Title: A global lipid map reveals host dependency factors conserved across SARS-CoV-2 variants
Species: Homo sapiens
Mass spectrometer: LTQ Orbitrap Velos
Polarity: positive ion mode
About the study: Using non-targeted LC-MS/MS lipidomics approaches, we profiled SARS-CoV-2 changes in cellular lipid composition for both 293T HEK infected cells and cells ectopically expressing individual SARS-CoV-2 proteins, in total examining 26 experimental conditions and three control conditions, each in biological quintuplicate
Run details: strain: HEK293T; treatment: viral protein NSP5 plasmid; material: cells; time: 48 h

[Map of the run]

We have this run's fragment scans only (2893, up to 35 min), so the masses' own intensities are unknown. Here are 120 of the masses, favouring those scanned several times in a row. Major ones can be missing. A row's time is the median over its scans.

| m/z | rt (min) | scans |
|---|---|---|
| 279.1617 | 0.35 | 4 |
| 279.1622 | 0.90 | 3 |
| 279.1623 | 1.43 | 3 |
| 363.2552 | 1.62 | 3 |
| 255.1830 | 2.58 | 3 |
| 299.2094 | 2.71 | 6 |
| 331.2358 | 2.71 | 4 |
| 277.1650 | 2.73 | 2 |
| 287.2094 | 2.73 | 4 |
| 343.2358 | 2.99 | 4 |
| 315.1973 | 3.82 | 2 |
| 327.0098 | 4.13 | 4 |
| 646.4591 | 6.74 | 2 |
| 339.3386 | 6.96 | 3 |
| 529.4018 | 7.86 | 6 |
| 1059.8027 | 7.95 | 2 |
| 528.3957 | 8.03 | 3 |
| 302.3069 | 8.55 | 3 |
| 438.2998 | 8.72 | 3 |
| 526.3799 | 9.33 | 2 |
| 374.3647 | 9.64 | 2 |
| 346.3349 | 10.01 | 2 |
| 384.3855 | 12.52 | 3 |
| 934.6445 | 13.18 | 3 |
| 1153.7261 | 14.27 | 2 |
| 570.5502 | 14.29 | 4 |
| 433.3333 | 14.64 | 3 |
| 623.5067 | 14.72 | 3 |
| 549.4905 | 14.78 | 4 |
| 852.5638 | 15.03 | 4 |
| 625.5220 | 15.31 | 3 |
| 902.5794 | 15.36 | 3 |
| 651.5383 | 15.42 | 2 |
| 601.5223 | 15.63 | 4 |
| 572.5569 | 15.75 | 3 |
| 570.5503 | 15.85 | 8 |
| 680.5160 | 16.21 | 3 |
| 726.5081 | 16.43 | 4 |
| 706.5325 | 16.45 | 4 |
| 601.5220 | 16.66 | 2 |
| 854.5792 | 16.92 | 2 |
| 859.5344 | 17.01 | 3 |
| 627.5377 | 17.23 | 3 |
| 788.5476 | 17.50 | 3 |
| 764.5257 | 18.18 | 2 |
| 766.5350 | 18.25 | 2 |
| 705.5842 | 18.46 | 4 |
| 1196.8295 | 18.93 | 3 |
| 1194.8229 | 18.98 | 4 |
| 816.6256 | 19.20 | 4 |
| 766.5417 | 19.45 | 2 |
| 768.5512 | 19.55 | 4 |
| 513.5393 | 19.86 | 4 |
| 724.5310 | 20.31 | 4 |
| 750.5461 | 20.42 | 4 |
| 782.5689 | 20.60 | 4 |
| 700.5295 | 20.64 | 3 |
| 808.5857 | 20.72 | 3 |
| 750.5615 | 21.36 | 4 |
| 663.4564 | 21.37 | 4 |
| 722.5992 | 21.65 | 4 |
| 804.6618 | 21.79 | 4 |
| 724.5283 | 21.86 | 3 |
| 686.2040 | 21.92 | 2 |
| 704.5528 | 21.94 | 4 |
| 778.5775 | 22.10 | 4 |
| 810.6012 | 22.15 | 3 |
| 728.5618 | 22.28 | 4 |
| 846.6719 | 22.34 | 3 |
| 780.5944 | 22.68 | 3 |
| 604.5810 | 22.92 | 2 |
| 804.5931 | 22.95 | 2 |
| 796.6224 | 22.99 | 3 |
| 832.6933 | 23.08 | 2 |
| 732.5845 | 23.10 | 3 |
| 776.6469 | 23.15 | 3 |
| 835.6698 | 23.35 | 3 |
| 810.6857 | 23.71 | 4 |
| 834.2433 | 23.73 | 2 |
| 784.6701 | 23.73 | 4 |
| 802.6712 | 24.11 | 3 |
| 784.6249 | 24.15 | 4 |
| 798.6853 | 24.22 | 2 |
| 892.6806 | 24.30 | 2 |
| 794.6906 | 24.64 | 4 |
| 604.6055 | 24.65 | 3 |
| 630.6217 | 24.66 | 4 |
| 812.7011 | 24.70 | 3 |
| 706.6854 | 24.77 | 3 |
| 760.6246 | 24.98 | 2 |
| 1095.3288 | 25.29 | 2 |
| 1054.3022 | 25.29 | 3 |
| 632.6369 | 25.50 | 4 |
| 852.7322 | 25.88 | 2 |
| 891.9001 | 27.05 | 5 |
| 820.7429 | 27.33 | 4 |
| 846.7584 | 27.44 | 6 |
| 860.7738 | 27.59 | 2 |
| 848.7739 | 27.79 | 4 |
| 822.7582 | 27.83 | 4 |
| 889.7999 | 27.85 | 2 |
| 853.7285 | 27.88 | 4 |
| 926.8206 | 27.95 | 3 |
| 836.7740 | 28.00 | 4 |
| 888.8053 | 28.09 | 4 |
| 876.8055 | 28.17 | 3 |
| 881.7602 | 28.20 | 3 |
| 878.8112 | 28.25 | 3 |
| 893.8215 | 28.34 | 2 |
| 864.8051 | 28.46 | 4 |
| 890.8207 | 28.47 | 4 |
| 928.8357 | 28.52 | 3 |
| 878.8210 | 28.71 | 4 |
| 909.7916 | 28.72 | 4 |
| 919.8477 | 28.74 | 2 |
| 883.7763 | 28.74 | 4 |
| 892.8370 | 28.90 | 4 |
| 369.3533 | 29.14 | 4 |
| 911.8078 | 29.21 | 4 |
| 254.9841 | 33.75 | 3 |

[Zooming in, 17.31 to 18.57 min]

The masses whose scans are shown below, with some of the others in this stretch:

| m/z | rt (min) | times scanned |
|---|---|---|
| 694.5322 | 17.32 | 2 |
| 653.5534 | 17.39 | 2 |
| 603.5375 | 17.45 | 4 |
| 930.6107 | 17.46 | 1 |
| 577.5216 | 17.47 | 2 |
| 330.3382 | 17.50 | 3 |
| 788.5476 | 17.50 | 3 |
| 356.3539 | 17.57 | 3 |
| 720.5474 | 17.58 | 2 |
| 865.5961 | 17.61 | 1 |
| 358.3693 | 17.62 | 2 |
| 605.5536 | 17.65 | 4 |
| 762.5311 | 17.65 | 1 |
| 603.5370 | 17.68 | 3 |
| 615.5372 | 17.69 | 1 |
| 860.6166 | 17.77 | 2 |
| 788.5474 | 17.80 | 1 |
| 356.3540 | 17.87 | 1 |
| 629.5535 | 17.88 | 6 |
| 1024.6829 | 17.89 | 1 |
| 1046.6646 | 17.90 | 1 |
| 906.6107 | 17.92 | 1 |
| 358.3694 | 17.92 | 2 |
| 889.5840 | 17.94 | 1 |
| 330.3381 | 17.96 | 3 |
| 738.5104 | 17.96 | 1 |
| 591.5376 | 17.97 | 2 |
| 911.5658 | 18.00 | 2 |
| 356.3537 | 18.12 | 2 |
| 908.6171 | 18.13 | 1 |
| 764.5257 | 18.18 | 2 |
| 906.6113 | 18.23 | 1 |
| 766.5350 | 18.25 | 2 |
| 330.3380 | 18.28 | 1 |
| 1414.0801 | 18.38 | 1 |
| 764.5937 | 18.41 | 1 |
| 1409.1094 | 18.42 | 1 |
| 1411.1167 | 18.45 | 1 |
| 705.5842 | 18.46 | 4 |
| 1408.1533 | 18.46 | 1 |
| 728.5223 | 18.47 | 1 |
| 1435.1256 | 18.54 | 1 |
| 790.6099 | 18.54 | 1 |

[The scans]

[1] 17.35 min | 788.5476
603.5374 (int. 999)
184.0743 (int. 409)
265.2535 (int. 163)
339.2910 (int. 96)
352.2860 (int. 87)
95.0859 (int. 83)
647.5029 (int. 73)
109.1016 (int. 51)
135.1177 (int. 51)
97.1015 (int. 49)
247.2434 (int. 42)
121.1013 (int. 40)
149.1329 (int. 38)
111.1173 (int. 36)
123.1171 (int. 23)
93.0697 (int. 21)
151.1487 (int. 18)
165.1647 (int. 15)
PS 36:2, C42H78NO10P, [M+H]+; phosphatidylserine by its class-specific fragments.
Fragment ions:
95.0859 C7H11+
97.1015 C7H13+
109.1016 C8H13+
135.1177 C10H15+
247.2434 C18H31+
265.2535 C18H33O+
339.2910 C21H39O3+
352.2860 C21H38NO3+
603.5374 C39H71O4+ (C3H8NO6P lost)
647.5029 C36H72O7P+ (C6H7NO3 lost)

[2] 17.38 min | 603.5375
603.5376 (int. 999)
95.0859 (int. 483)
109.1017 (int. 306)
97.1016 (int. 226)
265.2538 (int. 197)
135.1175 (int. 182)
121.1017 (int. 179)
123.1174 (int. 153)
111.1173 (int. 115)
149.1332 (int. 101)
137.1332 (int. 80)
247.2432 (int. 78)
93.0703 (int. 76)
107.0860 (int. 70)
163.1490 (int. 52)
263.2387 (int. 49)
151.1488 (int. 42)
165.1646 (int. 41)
The ion is C39H71O4+. Class: Glycerolipids.
Fragment ions:
93.0703 C7H9+
95.0859 C7H11+
97.1016 C7H13+
107.0860 C8H11+
109.1017 C8H13+
111.1173 C8H15+
121.1017 C9H13+
123.1174 C9H15+
135.1175 C10H15+
137.1332 C10H17+
149.1332 C11H17+
151.1488 C11H19+
163.1490 C12H19+
165.1646 C12H21+
247.2432 C18H31+
263.2387 C18H31O+
265.2538 C18H33O+
603.5376 precursor

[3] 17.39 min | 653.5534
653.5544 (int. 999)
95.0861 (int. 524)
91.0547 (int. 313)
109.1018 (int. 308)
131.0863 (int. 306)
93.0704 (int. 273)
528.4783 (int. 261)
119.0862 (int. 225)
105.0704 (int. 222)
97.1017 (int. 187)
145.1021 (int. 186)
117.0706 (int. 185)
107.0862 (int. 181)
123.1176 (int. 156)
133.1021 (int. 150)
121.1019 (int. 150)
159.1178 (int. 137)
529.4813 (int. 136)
The ion is C43H73O4+. Class: Glycerolipids.
Fragment ions:
91.0547 C7H7+
93.0704 C7H9+
95.0861 C7H11+
97.1017 C7H13+
105.0704 C8H9+
107.0862 C8H11+
109.1018 C8H13+
117.0706 C9H9+
119.0862 C9H11+
121.1019 C9H13+
123.1176 C9H15+
131.0863 C10H11+
133.1021 C10H13+
145.1021 C11H13+
159.1178 C12H15+
653.5544 precursor

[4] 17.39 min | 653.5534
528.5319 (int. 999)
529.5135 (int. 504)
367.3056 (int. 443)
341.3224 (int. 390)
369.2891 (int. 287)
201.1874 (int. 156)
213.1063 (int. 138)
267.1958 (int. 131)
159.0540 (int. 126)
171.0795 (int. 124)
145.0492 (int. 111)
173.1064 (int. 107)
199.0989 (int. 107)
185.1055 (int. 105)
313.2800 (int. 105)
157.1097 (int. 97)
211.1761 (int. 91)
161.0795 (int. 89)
The ion is C43H73O4+. A better scan would help confirm this. Much of the strong signal is not assigned to this ion.

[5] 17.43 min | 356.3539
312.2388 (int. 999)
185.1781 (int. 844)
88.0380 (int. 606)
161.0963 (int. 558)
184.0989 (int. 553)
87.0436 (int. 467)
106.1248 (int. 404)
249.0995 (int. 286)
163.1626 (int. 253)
C22H46NO2+; most likely C22H45NO2 as [M+H]+. No structure assigned.

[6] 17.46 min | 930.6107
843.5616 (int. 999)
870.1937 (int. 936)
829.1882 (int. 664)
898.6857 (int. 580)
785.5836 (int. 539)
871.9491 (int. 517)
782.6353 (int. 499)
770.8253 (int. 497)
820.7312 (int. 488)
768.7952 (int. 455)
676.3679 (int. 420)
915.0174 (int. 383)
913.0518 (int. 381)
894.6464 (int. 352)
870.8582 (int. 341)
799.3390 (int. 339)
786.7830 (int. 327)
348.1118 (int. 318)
Tentative composition C49H89NO13P+.

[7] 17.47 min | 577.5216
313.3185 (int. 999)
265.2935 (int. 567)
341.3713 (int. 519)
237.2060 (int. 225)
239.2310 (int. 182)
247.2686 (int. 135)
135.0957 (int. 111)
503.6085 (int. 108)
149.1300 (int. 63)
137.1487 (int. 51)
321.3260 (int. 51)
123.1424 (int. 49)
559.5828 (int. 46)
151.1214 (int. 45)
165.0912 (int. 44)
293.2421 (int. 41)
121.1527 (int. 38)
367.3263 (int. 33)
Tentative composition C37H69O4+. Much of the strong signal is not assigned to this ion.

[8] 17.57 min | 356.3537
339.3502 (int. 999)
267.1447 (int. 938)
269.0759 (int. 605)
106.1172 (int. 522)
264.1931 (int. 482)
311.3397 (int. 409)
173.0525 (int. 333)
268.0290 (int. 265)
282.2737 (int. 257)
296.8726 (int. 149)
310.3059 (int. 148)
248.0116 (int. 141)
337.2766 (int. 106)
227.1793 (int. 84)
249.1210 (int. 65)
Tentative composition C22H46NO2+. Much of the strong signal is not assigned to this ion.

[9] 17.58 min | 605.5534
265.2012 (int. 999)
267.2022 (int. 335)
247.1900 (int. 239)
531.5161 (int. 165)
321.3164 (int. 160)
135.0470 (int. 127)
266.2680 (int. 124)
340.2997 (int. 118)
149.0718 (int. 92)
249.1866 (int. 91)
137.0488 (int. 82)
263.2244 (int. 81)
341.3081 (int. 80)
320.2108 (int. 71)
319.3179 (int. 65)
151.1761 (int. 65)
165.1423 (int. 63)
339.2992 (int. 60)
Tentative composition C39H73O4+. Much of the strong signal is not assigned to this ion.

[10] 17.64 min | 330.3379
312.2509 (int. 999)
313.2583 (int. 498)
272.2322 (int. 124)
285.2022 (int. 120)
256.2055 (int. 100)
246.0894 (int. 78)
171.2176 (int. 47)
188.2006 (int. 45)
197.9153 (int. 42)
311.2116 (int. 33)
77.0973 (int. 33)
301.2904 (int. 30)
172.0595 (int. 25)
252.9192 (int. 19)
Tentative composition C20H44NO2+. Much of the strong signal is not assigned to this ion.

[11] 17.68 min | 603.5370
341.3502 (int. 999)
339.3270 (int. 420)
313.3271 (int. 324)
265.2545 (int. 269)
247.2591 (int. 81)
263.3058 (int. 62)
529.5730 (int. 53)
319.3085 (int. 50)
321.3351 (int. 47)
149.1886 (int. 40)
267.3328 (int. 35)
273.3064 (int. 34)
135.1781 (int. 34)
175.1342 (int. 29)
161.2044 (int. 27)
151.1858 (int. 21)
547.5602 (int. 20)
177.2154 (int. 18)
Tentative composition C39H71O4+. Much of the strong signal is not assigned to this ion.

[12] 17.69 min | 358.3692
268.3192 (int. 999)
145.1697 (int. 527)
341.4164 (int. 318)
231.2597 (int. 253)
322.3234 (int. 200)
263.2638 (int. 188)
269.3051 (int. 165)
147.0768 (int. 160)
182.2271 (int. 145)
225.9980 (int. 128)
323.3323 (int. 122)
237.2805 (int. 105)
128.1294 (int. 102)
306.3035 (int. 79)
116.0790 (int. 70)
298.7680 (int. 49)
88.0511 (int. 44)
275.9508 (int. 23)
Tentative composition C22H48NO2+. Much of the strong signal is not assigned to this ion.

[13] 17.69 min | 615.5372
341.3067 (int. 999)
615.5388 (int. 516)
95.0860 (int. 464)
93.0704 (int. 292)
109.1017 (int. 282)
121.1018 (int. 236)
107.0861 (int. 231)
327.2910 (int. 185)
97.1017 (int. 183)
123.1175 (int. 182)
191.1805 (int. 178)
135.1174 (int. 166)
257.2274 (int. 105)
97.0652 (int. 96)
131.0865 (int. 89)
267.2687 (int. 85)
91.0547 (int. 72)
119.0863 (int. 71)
Tentative composition C40H71O4+. Class: Glycerolipids.
Fragment ions:
91.0547 C7H7+
93.0704 C7H9+
95.0860 C7H11+
97.0652 C6H9O+
97.1017 C7H13+
107.0861 C8H11+
109.1017 C8H13+
119.0863 C9H11+
121.1018 C9H13+
123.1175 C9H15+
131.0865 C10H11+
135.1174 C10H15+
191.1805 C14H23+
257.2274 C19H29+
267.2687 C18H35O+
327.2910 C20H39O3+
341.3067 C21H41O3+
615.5388 precursor

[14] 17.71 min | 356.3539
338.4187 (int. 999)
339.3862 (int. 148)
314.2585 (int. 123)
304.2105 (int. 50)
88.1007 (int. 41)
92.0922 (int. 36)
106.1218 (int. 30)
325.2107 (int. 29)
The ion is C22H46NO2+. Much of the strong signal is not assigned to this ion.

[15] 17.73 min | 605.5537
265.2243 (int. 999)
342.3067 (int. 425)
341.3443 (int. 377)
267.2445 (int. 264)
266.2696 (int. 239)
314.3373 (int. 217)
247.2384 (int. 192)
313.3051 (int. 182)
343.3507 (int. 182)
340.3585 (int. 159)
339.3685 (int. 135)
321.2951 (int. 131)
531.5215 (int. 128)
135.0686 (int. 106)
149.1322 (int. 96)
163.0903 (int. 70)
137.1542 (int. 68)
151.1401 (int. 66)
The ion is C39H73O4+. A better scan would help confirm this. Much of the strong signal is not assigned to this ion.

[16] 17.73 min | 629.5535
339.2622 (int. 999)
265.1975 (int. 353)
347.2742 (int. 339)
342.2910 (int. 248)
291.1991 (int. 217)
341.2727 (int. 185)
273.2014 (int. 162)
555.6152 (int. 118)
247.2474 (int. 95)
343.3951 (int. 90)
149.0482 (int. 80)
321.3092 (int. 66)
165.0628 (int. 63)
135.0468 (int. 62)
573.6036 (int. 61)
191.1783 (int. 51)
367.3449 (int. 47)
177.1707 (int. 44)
The ion is C41H73O4+. A better scan would help confirm this. Much of the strong signal is not assigned to this ion.

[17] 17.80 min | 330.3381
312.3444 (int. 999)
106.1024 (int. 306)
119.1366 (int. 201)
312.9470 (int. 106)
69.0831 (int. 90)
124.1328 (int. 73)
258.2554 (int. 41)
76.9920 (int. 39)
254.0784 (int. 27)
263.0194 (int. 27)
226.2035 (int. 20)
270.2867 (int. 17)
Tentative composition C20H44NO2+. Much of the strong signal is not assigned to this ion.

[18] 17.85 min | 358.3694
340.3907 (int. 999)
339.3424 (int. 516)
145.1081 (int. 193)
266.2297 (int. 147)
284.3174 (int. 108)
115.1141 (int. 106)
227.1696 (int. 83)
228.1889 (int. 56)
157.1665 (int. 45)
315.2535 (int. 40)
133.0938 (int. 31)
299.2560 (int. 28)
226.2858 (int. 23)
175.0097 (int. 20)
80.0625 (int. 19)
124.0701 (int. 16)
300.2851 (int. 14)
Tentative composition C22H48NO2+.

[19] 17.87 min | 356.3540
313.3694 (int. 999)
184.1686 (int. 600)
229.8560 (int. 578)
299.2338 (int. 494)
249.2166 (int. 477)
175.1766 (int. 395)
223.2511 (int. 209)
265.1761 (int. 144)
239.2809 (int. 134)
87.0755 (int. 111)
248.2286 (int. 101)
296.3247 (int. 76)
The ion is C22H46NO2+. Much of the strong signal is not assigned to this ion.

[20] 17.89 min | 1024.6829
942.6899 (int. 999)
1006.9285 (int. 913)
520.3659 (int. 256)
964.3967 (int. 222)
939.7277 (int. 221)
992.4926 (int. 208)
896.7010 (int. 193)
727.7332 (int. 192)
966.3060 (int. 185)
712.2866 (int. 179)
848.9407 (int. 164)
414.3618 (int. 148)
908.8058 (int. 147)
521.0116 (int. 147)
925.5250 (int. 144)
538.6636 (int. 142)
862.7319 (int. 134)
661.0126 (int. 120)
Tentative composition C52H98NO18+. A better scan would help confirm this. Much of the strong signal is not assigned to this ion.

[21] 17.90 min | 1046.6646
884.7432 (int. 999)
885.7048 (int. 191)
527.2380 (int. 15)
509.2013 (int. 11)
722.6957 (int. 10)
Tentative composition C52H97NNaO18+. Another ion of the same compound would help confirm this.

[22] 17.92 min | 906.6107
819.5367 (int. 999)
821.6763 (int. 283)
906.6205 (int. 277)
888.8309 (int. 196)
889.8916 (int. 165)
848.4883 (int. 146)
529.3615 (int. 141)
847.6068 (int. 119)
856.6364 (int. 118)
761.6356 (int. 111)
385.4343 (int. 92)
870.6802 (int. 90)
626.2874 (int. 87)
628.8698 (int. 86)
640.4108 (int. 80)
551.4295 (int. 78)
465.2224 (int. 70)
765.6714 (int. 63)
Tentative composition C47H89NO13P+. A better scan would help confirm this.

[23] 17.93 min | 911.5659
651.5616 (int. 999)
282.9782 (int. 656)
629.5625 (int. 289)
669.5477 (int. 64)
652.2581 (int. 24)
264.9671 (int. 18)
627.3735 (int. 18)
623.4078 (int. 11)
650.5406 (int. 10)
C47H85NaO13P+; most likely C47H85O13P as [M+Na]+. No structure assigned. A better scan would help confirm this.

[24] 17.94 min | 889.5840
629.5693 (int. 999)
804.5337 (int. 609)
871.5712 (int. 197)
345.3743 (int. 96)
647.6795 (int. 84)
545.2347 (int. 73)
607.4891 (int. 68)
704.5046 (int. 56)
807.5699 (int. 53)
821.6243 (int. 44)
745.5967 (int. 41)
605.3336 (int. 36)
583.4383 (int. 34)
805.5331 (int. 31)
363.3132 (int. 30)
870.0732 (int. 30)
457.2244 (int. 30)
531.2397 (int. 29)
Appears at about the same time as scan 23, and the two masses fit one molecule, C47H85O13P, as [M+Na]+ there and [M+H]+ here. A weak lead: PI 38:3, C47H85O13P, [M+H]+. A better scan would help confirm this.
Fragment ions:
607.4891 C37H68O4P+
629.5693 C45H73O+
804.5337 C46H77O9P+•
871.5712 C47H84O12P+ (H2O lost)

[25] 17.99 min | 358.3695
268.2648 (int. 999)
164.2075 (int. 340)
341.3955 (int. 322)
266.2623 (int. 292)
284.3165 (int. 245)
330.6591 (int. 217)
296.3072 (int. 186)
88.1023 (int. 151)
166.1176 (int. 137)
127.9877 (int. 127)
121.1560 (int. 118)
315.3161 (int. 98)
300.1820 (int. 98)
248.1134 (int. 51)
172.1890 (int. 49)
The ion is C22H48NO2+.

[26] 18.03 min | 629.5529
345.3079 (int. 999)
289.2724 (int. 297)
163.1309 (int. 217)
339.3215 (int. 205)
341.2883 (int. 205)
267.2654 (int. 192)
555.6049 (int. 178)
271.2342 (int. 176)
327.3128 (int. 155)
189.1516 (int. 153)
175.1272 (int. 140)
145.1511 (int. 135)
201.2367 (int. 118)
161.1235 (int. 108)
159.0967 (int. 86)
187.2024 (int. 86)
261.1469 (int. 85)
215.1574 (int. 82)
Tentative composition C41H73O4+. A better scan would help confirm this. Much of the strong signal is not assigned to this ion.

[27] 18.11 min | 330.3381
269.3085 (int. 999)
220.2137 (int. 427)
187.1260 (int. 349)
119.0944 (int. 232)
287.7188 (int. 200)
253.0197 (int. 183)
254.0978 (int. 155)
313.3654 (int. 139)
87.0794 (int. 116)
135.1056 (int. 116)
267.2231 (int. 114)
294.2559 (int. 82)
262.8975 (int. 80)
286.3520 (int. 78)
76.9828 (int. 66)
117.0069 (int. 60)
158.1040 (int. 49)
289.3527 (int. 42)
The ion is C20H44NO2+.

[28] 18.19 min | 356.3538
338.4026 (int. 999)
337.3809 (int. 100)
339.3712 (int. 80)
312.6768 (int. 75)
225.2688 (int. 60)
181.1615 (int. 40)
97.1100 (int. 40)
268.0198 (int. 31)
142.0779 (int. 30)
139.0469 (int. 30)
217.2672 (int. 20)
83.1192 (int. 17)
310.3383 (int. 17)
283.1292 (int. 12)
Tentative composition C22H46NO2+. Much of the strong signal is not assigned to this ion.

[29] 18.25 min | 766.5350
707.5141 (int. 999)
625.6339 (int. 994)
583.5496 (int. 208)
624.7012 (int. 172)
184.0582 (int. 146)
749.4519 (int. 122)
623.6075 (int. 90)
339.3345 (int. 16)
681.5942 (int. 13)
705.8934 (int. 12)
Tentative composition C43H75NO8P+. What was isolated is the M+2 isotope of that ion.

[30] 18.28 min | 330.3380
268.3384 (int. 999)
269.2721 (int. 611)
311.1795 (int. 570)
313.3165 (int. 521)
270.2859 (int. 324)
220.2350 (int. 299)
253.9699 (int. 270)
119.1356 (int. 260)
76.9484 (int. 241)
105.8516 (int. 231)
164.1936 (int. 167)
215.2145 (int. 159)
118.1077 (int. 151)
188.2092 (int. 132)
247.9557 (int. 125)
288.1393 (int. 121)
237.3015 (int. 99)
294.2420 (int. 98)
The ion is C20H44NO2+. Much of the strong signal is not assigned to this ion.

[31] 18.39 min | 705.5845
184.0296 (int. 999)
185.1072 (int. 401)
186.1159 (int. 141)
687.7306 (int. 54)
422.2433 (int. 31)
Tentative composition C47H77O4+. A better scan would help confirm this.

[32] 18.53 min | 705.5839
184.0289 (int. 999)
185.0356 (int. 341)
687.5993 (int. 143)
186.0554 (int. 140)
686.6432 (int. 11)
Tentative composition C47H77O4+. A better scan would help confirm this. Much of the strong signal is not assigned to this ion.

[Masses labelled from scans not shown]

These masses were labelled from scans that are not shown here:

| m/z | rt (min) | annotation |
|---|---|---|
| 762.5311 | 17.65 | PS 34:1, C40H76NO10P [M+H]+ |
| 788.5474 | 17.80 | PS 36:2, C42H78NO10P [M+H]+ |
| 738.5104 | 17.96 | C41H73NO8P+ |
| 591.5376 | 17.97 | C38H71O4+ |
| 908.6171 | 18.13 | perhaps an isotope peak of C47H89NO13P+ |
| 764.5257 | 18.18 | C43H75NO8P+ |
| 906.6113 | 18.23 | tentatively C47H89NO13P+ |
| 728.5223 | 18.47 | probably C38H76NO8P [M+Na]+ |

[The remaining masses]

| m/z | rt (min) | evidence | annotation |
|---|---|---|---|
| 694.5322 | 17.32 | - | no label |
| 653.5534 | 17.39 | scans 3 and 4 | C43H73O4+ |
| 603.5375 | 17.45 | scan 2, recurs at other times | C39H71O4+ (perhaps background, or a peak's tail) |
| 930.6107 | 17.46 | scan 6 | tentatively C49H89NO13P+ |
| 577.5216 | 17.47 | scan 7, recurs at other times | tentatively C37H69O4+ (the spectrum may be mixed) (perhaps background, or a peak's tail) |
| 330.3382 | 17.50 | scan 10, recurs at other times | tentatively C20H44NO2+ (the spectrum may be mixed) (perhaps background, or a peak's tail) |
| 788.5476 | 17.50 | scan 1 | PS 36:2, C42H78NO10P [M+H]+ |
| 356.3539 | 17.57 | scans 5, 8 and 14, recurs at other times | probably C22H45NO2 [M+H]+ (perhaps background, or a peak's tail) |
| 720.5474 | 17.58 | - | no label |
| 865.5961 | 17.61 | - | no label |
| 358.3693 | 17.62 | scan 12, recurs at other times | tentatively C22H48NO2+ (the spectrum may be mixed) (perhaps background, or a peak's tail) |
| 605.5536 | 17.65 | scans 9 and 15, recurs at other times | tentatively C39H73O4+ (the spectrum may be mixed) (perhaps background, or a peak's tail) |
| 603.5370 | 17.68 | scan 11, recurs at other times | tentatively C39H71O4+ (the spectrum may be mixed) (perhaps background, or a peak's tail) |
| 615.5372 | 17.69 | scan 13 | tentatively C40H71O4+ |
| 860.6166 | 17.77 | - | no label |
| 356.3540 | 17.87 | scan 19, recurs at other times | probably C22H46NO2+ (the spectrum may be mixed) (perhaps background, or a peak's tail) |
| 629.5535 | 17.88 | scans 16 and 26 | probably C41H73O4+ (the spectrum may be mixed) |
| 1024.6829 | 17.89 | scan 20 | tentatively C52H98NO18+ (the spectrum may be mixed) |
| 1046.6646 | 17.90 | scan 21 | tentatively C52H97NNaO18+ |
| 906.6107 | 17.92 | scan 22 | tentatively C47H89NO13P+ |
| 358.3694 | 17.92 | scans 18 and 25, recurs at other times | tentatively C22H48NO2+ (perhaps background, or a peak's tail) |
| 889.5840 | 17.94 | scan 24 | tentatively PI 38:3, C47H85O13P [M+H]+ |
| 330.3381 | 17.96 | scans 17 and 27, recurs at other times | tentatively C20H44NO2+ (the spectrum may be mixed) (perhaps background, or a peak's tail) |
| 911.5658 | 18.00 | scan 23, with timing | probably [M+Na]+ of the molecule that gives 889.5840 (tentatively PI 38:3) |
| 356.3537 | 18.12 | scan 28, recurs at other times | tentatively C22H46NO2+ (the spectrum may be mixed) (perhaps background, or a peak's tail) |
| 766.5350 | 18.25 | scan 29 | perhaps an isotope peak of C43H75NO8P+ |
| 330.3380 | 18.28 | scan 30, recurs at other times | probably C20H44NO2+ (the spectrum may be mixed) (perhaps background, or a peak's tail) |
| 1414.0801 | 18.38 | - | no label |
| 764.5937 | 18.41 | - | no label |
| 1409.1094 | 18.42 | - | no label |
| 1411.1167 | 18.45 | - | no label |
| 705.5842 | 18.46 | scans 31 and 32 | tentatively C47H77O4+ |
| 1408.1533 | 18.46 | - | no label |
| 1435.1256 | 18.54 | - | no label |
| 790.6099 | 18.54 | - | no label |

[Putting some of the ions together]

- At 17.94 min, 2 masses probably come from one molecule, tentatively PI 38:3 (C47H85O13P): 889.5840 [M+H]+ and 911.5658 [M+Na]+.